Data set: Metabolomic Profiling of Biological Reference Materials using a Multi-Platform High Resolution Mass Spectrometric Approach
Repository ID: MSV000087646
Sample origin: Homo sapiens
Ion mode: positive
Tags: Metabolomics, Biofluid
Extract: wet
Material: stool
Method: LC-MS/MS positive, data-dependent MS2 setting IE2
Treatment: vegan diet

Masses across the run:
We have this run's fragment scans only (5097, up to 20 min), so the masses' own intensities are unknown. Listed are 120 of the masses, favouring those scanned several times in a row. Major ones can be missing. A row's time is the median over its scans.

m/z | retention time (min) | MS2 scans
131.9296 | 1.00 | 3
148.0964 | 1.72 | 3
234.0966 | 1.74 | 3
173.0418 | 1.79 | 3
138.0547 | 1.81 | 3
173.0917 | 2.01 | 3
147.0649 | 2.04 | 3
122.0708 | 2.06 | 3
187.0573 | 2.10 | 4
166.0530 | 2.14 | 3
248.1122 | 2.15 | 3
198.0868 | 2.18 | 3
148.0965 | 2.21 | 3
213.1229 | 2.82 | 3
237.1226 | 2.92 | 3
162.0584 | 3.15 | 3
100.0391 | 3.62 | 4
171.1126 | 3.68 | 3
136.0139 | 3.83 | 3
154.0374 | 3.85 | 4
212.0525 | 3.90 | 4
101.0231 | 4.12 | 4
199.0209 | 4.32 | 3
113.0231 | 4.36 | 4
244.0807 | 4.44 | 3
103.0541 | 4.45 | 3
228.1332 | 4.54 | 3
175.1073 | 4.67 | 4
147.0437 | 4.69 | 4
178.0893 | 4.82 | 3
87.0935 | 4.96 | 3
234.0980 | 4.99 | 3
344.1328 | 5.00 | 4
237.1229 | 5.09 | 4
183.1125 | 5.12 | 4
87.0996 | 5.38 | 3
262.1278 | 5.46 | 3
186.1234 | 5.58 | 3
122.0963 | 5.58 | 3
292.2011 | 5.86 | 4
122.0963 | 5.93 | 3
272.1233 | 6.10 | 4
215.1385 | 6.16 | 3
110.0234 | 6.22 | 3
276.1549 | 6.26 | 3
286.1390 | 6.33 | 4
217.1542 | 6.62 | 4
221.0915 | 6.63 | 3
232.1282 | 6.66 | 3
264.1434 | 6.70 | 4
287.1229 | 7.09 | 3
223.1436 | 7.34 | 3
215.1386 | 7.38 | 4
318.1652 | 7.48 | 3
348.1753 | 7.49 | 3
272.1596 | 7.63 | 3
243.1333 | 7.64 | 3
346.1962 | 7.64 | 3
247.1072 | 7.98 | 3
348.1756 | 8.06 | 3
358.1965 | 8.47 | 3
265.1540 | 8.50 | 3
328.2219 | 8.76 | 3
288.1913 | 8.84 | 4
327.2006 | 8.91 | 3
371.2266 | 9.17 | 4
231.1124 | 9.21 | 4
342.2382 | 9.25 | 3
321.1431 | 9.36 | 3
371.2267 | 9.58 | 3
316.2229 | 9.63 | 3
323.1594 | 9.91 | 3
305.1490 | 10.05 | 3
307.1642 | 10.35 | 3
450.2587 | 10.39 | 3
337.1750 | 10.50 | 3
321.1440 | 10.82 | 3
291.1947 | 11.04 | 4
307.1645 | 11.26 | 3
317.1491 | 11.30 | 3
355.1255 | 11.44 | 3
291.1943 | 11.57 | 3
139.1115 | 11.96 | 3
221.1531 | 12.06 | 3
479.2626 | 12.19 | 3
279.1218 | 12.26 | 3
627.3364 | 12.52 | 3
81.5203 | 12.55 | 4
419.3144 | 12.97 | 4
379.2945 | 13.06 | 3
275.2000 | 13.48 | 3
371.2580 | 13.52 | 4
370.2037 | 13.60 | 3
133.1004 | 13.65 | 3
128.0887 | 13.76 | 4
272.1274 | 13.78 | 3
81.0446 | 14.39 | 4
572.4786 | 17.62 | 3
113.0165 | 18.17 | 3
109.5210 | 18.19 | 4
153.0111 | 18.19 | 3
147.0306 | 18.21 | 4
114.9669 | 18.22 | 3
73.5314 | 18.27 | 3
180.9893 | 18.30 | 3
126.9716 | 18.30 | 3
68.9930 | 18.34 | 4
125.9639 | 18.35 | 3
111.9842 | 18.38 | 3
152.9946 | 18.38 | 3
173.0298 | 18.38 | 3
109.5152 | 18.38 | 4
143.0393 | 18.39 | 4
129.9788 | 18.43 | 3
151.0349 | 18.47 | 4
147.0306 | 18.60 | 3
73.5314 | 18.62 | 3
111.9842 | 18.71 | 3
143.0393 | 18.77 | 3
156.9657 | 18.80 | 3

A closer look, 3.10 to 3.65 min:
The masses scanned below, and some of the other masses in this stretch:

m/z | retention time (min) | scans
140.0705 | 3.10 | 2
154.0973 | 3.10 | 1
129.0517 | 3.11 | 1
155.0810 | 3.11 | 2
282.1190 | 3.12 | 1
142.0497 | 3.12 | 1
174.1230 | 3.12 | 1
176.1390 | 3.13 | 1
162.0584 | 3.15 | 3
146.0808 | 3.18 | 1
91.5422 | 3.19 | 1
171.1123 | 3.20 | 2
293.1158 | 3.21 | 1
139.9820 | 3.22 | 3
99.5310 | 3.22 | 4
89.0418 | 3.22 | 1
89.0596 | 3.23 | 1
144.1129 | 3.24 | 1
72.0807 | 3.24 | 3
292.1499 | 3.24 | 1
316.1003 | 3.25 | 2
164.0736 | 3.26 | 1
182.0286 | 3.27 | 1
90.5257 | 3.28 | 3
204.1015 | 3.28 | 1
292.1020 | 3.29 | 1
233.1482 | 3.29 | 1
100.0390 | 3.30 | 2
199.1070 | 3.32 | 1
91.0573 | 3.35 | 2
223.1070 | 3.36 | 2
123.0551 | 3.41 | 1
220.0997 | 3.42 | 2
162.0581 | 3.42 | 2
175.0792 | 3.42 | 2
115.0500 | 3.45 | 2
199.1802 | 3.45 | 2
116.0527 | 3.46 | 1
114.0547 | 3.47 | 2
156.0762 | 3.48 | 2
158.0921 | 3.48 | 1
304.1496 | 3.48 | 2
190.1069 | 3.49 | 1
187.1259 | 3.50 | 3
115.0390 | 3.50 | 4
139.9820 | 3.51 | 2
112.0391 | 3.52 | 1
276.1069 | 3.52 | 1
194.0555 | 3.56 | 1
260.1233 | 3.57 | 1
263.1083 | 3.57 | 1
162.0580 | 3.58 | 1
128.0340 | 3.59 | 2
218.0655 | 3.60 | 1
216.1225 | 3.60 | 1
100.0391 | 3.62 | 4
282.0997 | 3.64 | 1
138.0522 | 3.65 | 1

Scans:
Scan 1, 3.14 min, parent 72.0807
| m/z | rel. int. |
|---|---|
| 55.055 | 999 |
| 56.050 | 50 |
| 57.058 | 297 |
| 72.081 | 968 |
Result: Ion formula C4H10N+; adduct and structure open. (p = 1.00).
Fragment ions:
- m/z 55.055 C4H7+ loss of NH3
- m/z 56.050 C3H6N+ loss of CH4
- m/z 72.081 C4H10N+ (precursor)

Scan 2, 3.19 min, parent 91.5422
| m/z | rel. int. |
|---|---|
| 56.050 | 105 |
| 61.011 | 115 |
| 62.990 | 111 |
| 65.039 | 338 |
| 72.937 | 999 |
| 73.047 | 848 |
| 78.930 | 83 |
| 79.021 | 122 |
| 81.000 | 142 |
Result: Unknown.

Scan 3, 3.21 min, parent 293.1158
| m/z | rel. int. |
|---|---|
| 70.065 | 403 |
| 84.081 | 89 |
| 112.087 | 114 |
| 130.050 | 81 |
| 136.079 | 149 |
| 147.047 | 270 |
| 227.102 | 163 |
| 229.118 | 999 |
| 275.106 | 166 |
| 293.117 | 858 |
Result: Best ion formula, uncertain: C11H21N2O5S+. (p = 0.64).
Fragment ions:
- m/z 70.065 C4H8N+
- m/z 84.081 C5H10N+
- m/z 130.050 C5H8NO3+
- m/z 136.079 C5H14NOS+
- m/z 147.047 C6H11O2S+
- m/z 227.102 C10H15N2O4+
- m/z 229.118 C10H17N2O4+ loss of CH4OS
- m/z 275.106 C11H19N2O4S+ loss of H2O
- m/z 293.117 C11H21N2O5S+ (precursor)

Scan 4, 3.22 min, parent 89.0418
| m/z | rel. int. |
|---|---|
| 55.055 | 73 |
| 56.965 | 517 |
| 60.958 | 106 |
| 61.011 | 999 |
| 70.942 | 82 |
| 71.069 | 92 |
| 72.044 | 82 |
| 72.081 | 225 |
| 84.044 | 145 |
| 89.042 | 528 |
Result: Likely formula C4H8S ([M+H]+, ion C4H9S+). (p = 0.94).
Ranked candidates:
- Tetrahydrothiophene, C1CCSC1 as [M+H]+ 0.10
- 2-ethylsulfanylethanol, CCSCCO as [M+H-H2O]+ 0.04
- Allyl methyl sulfide, C=CCSC as [M+H]+ 0.03
- not listed 0.83
Fragment ions:
- m/z 55.055 C4H7+ loss of H2S
- m/z 61.011 C2H5S+ loss of C2H4
- m/z 89.042 C4H9S+ (precursor)

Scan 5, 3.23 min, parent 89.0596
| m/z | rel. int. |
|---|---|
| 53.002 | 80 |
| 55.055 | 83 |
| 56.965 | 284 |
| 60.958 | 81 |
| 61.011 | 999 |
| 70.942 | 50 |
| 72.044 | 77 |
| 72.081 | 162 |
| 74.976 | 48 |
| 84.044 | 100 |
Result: Best ion formula, uncertain: C4H9O2+. A better scan would help confirm this. Much of the strong signal is not assigned to this ion.

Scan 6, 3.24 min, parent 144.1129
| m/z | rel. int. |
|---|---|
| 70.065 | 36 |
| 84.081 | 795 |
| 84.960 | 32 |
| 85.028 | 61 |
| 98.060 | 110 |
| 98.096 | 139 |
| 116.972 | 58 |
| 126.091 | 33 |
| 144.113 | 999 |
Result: Likely formula C6H13N3O ([M+H]+, ion C6H14N3O+). (p = 0.72).
Fragment ions:
- m/z 70.065 C4H8N+ loss of C2H6N2O
- m/z 84.081 C5H10N+ loss of CH4N2O
- m/z 98.060 C5H8NO+ loss of CH6N2
- m/z 144.113 C6H14N3O+ (precursor)

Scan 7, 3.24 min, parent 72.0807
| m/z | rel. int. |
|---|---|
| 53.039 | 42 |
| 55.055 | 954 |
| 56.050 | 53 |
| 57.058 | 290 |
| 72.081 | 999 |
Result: Ion formula C4H10N+; adduct and structure open. (p = 1.00).
Fragment ions:
- m/z 55.055 C4H7+ loss of NH3
- m/z 56.050 C3H6N+ loss of CH4
- m/z 72.081 C4H10N+ (precursor)

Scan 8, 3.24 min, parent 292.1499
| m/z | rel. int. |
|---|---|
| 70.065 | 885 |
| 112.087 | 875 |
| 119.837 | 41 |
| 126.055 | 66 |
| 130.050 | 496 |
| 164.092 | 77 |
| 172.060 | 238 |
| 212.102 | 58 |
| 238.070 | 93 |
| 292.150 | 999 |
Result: Mass differences fit C6H12O6 to 112.087. Low-mass fragments fit 172.060 C7H10NO4+, 164.092 C6H14NO4+, 130.050 C5H8NO3+, 126.055 C6H8NO2+, 112.087 C5H10N3+, 70.065 C4H8N+. Possible markers: 70.065 (proline immonium).

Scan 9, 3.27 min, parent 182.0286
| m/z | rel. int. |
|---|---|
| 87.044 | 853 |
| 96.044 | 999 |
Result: Likely inorganic or metal-containing ion. A better scan would help confirm this. (p = 0.78)

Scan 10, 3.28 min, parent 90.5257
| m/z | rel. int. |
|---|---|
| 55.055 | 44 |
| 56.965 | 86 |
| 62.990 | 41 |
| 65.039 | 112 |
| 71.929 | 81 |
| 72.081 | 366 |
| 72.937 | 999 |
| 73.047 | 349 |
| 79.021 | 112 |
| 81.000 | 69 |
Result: No confident match or formula.

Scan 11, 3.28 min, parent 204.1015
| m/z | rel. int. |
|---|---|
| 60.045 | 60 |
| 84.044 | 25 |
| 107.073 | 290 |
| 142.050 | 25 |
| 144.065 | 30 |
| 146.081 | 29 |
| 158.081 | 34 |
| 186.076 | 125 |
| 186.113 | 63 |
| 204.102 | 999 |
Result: Low-mass fragments fit 84.044 C4H6NO+, 60.045 C2H6NO+.

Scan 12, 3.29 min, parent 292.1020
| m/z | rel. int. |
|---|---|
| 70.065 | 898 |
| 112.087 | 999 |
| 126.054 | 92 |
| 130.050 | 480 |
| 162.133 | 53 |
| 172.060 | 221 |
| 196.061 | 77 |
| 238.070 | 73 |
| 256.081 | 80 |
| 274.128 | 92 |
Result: Best ion formula, uncertain: C11H18NO8+. Another ion of the same compound would help confirm this. (p = 0.62).
Fragment ions:
- m/z 70.065 C4H8N+
- m/z 126.054 C6H8NO2+
- m/z 130.050 C5H8NO3+
- m/z 172.060 C7H10NO4+
- m/z 196.061 C9H10NO4+
- m/z 238.070 C11H12NO5+ loss of 3 H2O
- m/z 256.081 C11H14NO6+ loss of 2 H2O

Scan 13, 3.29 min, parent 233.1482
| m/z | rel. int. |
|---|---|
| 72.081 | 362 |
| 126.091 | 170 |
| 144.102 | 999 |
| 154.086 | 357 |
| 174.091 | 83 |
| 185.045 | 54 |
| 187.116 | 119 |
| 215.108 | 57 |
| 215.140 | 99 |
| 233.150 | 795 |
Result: Candidate ion formulas, none certain: C10H21N2O4+, score 0.78. Top candidate: [M+H]+ of C10H20N2O4. Under C10H21N2O4+: assigned product ions: 154.086 C8H12NO2+, 144.102 C7H14NO2+, 126.091 C7H12NO+, 72.081 C4H10N+.

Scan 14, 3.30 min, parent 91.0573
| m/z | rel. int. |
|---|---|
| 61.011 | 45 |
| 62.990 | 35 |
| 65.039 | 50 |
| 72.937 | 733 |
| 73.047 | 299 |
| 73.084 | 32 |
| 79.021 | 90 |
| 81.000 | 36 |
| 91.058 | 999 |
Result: Mass differences fit H2O to 73.047.

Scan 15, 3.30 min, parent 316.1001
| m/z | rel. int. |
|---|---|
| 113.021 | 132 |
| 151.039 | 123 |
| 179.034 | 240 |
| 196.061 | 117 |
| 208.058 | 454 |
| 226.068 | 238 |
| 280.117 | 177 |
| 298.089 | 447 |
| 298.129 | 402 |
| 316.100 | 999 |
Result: Likely formula C11H19NO8 ([M+Na]+, ion C11H19NNaO8+). (p = 0.97).
Ranked candidates for C11H19NO8 [M+Na]+:
- N-Acetylmuramic Acid, CC(=O)NC1C(O)OC(CO)C(O)C1OC(C)C(=O)O 0.28
- not listed 0.72
Fragment ions:
- m/z 113.021 C3H6NaO3+
- m/z 151.039 C8H7O3+
- m/z 179.034 C9H7O4+
- m/z 196.061 C9H10NO4+
- m/z 208.058 C8H11NNaO4+
- m/z 226.068 C8H13NNaO5+ loss of C3H6O3
- m/z 298.089 C11H17NNaO7+ loss of H2O
- m/z 316.100 C11H19NNaO8+ (precursor)

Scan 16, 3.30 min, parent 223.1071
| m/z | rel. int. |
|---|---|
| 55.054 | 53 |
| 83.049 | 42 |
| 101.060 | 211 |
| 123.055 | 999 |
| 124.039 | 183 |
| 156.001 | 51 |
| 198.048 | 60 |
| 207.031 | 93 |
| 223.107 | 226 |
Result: Tentatively 5-(3-carbamoylpyridin-1-ium-1-yl)pentanoic acid, NC(=O)c1ccc[n+](CCCCC(=O)O)c1 or a related isomer (C11H15N2O3, [M]+). (p = 0.52).
Ranked candidates for C11H15N2O3 [M]+:
- 5-(3-carbamoylpyridin-1-ium-1-yl)pentanoic acid, NC(=O)c1ccc[n+](CCCCC(=O)O)c1 0.31
- 5-(4-carbamoylpyridin-1-ium-1-yl)pentanoic acid, NC(=O)c1cc[n+](CCCCC(=O)O)cc1 0.12
- not listed 0.57
Fragment ions:
- m/z 55.054 C4H7+
- m/z 83.049 C5H7O+
- m/z 101.060 C5H9O2+
- m/z 123.055 C6H7N2O+
- m/z 124.039 C6H6NO2+ loss of C5H9NO
- m/z 223.107 C11H15N2O3+ (precursor)

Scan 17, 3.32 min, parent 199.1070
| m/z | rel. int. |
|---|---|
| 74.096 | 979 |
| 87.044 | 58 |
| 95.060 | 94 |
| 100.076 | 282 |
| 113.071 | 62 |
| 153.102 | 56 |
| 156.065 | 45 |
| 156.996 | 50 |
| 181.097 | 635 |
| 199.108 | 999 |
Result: Ion formula C9H15N2O3+; adduct and structure open. A better scan would help confirm this. (p = 0.93).
Fragment ions:
- m/z 74.096 C4H12N+
- m/z 87.044 C4H7O2+
- m/z 95.060 C5H7N2+
- m/z 100.076 C5H10NO+ loss of C4H5NO2
- m/z 113.071 C5H9N2O+ loss of C4H6O2
- m/z 153.102 C8H13N2O+ loss of CH2O2
- m/z 156.065 C7H10NO3+ loss of C2H5N
- m/z 181.097 C9H13N2O2+ loss of H2O
- m/z 199.108 C9H15N2O3+ (precursor)

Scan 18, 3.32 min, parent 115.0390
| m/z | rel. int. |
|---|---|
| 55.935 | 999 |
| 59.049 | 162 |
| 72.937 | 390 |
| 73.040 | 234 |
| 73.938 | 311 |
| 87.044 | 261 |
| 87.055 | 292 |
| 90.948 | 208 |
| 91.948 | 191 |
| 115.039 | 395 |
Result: Ion formula C5H7O3+; adduct and structure open. A better scan would help confirm this. Much of the strong signal is not assigned to this ion.

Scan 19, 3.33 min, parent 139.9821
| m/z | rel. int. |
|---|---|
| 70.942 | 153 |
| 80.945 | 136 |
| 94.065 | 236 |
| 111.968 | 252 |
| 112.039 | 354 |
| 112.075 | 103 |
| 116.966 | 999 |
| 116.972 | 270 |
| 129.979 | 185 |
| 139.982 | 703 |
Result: Likely inorganic or metal-containing ion. (p = 0.80)

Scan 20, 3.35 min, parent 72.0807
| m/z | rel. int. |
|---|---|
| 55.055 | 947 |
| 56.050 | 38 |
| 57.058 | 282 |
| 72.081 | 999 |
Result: Ion formula C4H10N+; adduct and structure open. (p = 1.00).
Fragment ions:
- m/z 55.055 C4H7+ loss of NH3
- m/z 56.050 C3H6N+ loss of CH4
- m/z 72.081 C4H10N+ (precursor)

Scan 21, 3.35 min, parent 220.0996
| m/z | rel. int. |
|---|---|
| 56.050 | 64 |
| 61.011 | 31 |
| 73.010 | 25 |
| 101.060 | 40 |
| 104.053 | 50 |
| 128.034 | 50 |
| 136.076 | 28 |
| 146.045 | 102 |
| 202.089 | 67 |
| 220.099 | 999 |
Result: Best ion formula, uncertain: C9H18NO3S+. (p = 0.65).
Ranked candidates for C9H17NO3S [M+H]+:
- CC12CSCCN1CC(O)C(O)C2O 0.12
- Met-C4:0, CCCC(=O)NC(CCSC)C(=O)O 0.05
- not listed 0.83
Fragment ions:
- m/z 56.050 C3H6N+
- m/z 61.011 C2H5S+
- m/z 73.010 C3H5S+
- m/z 101.060 C5H9O2+
- m/z 104.053 C4H10NS+
- m/z 128.034 C5H6NO3+
- m/z 136.076 C8H10NO+
- m/z 202.089 C9H16NO2S+ loss of H2O
- m/z 220.099 C9H18NO3S+ (precursor)

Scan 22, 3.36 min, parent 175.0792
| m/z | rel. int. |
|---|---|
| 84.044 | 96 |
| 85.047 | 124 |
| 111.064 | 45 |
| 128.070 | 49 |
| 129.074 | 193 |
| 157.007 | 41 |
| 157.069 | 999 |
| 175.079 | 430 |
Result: Ion formula C7H12NO4+; adduct and structure open. The selected precursor is its M+1 isotope peak.

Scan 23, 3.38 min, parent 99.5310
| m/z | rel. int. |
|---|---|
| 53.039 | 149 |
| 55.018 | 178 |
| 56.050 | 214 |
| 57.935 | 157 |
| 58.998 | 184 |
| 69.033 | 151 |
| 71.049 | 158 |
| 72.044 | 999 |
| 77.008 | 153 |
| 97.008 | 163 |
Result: Not annotated.

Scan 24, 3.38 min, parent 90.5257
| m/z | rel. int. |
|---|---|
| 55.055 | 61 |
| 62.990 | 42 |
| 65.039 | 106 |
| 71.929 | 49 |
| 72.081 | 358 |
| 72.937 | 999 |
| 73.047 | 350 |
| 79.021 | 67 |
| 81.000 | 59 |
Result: Unassigned.

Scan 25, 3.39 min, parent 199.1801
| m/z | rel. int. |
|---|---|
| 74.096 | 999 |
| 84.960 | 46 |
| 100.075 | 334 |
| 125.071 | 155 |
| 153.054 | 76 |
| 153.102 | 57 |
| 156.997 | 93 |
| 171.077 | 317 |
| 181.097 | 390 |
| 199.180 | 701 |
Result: Best ion formula, uncertain: C11H23N2O+. (p = 0.67).
Ranked candidates for C11H22N2O [M+H]+:
- 3-cyclohexyl-1,1-diethylurea, CCN(CC)C(=O)NC1CCCCC1 0.35
- not listed 0.65
Fragment ions:
- m/z 74.096 C4H12N+
- m/z 100.075 C5H10NO+ loss of C6H13N
- m/z 199.180 C11H23N2O+ (precursor)

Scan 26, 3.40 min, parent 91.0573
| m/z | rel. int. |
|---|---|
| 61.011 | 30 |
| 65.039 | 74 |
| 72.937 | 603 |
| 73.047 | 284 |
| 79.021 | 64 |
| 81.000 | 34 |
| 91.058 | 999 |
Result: Mass differences fit H2O to 73.047.

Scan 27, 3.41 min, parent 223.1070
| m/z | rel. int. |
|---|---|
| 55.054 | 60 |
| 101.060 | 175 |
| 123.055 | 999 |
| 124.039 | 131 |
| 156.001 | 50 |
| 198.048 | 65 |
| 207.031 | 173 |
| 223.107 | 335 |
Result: Tentatively 5-(3-carbamoylpyridin-1-ium-1-yl)pentanoic acid, NC(=O)c1ccc[n+](CCCCC(=O)O)c1 or a related isomer (C11H15N2O3, [M]+). (p = 0.52).
Ranked candidates for C11H15N2O3 [M]+:
- 5-(3-carbamoylpyridin-1-ium-1-yl)pentanoic acid, NC(=O)c1ccc[n+](CCCCC(=O)O)c1 0.34
- 5-(4-carbamoylpyridin-1-ium-1-yl)pentanoic acid, NC(=O)c1cc[n+](CCCCC(=O)O)cc1 0.09
- not listed 0.57
Fragment ions:
- m/z 55.054 C4H7+
- m/z 101.060 C5H9O2+
- m/z 123.055 C6H7N2O+
- m/z 124.039 C6H6NO2+ loss of C5H9NO
- m/z 223.107 C11H15N2O3+ (precursor)

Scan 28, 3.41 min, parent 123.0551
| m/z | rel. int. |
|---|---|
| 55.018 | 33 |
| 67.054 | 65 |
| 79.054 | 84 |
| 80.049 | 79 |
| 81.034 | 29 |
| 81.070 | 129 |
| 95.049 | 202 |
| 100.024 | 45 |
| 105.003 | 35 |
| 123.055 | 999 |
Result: Ion formula C6H7N2O+; adduct and structure open. May be an in-source fragment.

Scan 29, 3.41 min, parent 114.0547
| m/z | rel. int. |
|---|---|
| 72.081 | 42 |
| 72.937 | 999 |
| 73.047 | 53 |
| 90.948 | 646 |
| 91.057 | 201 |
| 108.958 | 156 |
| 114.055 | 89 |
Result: Ion formula C5H8NO2+; adduct and structure open. A better scan would help confirm this. Much of the strong signal is not assigned to this ion.

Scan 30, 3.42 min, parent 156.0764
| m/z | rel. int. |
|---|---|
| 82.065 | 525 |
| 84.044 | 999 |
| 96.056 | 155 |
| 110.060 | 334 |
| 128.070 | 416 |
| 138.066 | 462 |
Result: Likely formula C6H9N3O2 ([M+H]+, ion C6H10N3O2+). (p = 0.71).
Fragment ions:
- m/z 82.065 C5H8N+ loss of CH2N2O2
- m/z 84.044 C4H6NO+ loss of C2H4N2O
- m/z 96.056 C4H6N3+ loss of C2H4O2
- m/z 138.066 C6H8N3O+ loss of H2O

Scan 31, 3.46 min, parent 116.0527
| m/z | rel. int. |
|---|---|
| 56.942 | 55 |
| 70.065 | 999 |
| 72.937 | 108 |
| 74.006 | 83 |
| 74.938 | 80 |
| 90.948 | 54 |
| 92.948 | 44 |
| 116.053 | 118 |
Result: Ion formula C5H10NS+; adduct and structure open. May be an in-source fragment. (p = 0.96).
Fragment ions:
- m/z 70.065 C4H8N+ loss of CH2S
- m/z 74.006 C2H4NS+ loss of C3H6
- m/z 116.053 C5H10NS+ (precursor)

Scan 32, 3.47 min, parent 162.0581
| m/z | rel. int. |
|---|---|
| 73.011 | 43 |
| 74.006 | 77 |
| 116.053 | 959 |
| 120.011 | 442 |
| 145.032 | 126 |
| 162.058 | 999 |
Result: [M+H]+ of C6H11NO2S; best candidate, uncertain: S-allyl-L-cysteine, C=CCSCC(N)C(=O)O. (p = 0.58).
Ranked candidates for C6H11NO2S [M+H]+:
- S-allyl-L-cysteine, C=CCSCC(N)C(=O)O 0.58
- 6-methylthiomorpholine-3-carboxylic acid, CC1CNC(C(=O)O)CS1 0.05
- 5-methylthiomorpholine-3-carboxylic acid, CC1CSCC(C(=O)O)N1 0.03
- not listed 0.34
Fragment ions:
- m/z 73.011 C3H5S+ loss of C3H7NO2
- m/z 74.006 C2H4NS+ loss of C4H8O2
- m/z 116.053 C5H10NS+ loss of CH2O2
- m/z 120.011 C3H6NO2S+ loss of C3H6
- m/z 145.032 C6H9O2S+ loss of NH3
- m/z 162.058 C6H12NO2S+ (precursor)

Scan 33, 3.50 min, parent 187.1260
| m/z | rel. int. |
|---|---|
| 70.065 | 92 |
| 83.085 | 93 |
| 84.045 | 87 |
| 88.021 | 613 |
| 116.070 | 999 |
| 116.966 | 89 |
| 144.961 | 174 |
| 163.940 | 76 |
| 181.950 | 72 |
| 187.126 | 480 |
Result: Best ion formula, uncertain: C9H19N2S+. This spectrum alone may not be enough to confirm it.

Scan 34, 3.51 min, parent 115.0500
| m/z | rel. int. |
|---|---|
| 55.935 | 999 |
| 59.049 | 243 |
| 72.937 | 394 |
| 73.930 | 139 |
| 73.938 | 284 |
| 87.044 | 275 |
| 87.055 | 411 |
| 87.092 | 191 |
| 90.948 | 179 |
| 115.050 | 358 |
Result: Likely formula C4H6N2O2 ([M+H]+, ion C4H7N2O2+). Much of the strong signal is not assigned to this ion.

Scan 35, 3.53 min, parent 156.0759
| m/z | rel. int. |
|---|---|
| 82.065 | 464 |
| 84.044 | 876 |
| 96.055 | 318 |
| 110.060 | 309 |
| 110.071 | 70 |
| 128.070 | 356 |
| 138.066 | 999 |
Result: Likely formula C6H9N3O2 ([M+H]+, ion C6H10N3O2+). (p = 0.71).
Fragment ions:
- m/z 82.065 C5H8N+ loss of CH2N2O2
- m/z 84.044 C4H6NO+ loss of C2H4N2O
- m/z 96.055 C4H6N3+ loss of C2H4O2
- m/z 110.071 C5H8N3+ loss of CH2O2
- m/z 138.066 C6H8N3O+ loss of H2O

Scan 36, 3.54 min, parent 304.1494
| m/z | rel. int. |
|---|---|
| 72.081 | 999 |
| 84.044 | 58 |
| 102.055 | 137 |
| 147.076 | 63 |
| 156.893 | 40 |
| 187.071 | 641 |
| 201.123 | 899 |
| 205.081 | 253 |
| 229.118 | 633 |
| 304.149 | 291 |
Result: Tentatively Val-Glu-Gly, CC(C)C(N)C(=O)NC(CCC(=O)O)C(=O)NCC(=O)O or a related isomer (C12H21N3O6, [M+H]+). (p = 0.68).
Fragment ions:
- m/z 72.081 C4H10N+
- m/z 84.044 C4H6NO+
- m/z 102.055 C4H8NO2+
- m/z 147.076 C5H11N2O3+
- m/z 187.071 C7H11N2O4+
- m/z 201.123 C9H17N2O3+
- m/z 205.081 C7H13N2O5+ loss of C5H9NO
- m/z 229.118 C10H17N2O4+ loss of C2H5NO2
- m/z 304.149 C12H22N3O6+ (precursor)

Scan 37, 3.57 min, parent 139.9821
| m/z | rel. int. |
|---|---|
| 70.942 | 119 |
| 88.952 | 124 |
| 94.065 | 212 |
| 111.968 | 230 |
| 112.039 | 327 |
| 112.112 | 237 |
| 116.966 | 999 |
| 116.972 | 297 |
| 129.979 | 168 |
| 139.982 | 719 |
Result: Likely inorganic or metal-containing ion. (p = 0.80)

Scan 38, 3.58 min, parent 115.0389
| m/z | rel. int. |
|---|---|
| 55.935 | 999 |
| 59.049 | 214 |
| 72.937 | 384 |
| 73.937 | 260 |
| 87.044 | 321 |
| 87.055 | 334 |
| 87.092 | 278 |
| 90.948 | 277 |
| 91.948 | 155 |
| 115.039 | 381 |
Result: Ion formula C5H7O3+; adduct and structure open. A better scan would help confirm this. Much of the strong signal is not assigned to this ion.

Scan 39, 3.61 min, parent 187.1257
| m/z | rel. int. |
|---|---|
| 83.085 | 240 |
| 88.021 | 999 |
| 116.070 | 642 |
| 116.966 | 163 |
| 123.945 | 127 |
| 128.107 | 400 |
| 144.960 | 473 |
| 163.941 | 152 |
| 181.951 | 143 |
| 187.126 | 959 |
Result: Best ion formula, uncertain: C9H19N2S+. This spectrum alone may not be enough to confirm it.

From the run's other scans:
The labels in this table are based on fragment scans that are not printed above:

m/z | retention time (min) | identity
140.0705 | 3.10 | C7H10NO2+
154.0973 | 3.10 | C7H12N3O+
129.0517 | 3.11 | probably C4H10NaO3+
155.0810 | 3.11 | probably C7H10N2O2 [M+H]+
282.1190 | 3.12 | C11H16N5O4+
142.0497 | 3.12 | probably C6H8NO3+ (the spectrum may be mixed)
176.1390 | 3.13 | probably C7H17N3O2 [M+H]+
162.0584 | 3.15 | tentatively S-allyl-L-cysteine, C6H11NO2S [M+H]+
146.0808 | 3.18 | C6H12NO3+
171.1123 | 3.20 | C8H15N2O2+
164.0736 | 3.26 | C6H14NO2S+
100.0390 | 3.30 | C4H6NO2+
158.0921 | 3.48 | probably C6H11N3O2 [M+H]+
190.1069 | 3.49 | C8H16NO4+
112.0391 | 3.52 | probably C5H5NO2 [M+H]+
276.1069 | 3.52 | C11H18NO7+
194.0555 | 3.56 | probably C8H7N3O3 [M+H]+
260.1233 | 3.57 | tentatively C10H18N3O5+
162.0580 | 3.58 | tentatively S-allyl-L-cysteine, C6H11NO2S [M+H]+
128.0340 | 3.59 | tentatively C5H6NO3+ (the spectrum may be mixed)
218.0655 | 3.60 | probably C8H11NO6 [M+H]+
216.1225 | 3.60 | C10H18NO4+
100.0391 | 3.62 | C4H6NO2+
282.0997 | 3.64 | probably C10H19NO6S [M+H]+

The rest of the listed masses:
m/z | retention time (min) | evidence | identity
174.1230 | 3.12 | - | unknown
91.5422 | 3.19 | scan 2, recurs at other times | unknown (perhaps background, or a peak's tail)
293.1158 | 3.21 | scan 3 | tentatively C11H21N2O5S+
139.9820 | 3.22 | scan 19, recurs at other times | probably an inorganic or metal-containing ion (perhaps background, or a peak's tail)
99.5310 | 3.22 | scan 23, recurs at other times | unknown (perhaps background, or a peak's tail)
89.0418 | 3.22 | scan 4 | probably C4H8S [M+H]+
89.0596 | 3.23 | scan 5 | tentatively C4H9O2+ (the spectrum may be mixed)
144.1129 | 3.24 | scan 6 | probably C6H13N3O [M+H]+
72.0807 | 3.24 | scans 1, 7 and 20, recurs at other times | C4H10N+ (perhaps background, or a peak's tail)
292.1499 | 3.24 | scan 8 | unknown
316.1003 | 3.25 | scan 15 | probably C11H19NO8 [M+Na]+
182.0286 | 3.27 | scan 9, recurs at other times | probably an inorganic or metal-containing ion (perhaps background, or a peak's tail)
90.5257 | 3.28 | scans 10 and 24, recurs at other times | unknown (perhaps background, or a peak's tail)
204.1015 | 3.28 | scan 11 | unknown
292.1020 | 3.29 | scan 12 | tentatively C11H18NO8+
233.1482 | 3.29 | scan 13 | unknown
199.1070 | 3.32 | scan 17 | probably C9H15N2O3+
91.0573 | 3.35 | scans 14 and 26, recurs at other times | unknown (perhaps background, or a peak's tail)
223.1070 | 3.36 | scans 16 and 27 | tentatively 5-(3-carbamoylpyridin-1-ium-1-yl)pentanoic acid or an isomer, C11H15N2O3 [M]+
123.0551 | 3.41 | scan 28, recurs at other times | probably C6H7N2O+ (perhaps background, or a peak's tail)
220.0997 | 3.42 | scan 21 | tentatively C9H18NO3S+
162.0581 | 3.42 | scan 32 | tentatively S-allyl-L-cysteine, C6H11NO2S [M+H]+
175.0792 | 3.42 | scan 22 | perhaps an isotope peak of C7H12NO4+
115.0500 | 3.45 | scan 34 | probably C4H6N2O2 [M+H]+ (the spectrum may be mixed)
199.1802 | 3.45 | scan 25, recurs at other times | tentatively C11H23N2O+ (perhaps background, or a peak's tail)
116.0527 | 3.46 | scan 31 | C5H10NS+
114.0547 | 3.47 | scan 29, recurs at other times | probably C5H8NO2+ (the spectrum may be mixed) (perhaps background, or a peak's tail)
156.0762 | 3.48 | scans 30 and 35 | probably C6H9N3O2 [M+H]+
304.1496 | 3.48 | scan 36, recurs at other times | tentatively Val-Glu-Gly or an isomer, C12H21N3O6 [M+H]+ (perhaps background, or a peak's tail)
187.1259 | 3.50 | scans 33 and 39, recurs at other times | tentatively C9H19N2S+ (perhaps background, or a peak's tail)
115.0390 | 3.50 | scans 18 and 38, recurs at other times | probably C5H7O3+ (the spectrum may be mixed) (perhaps background, or a peak's tail)
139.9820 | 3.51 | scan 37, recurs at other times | probably an inorganic or metal-containing ion (perhaps background, or a peak's tail)
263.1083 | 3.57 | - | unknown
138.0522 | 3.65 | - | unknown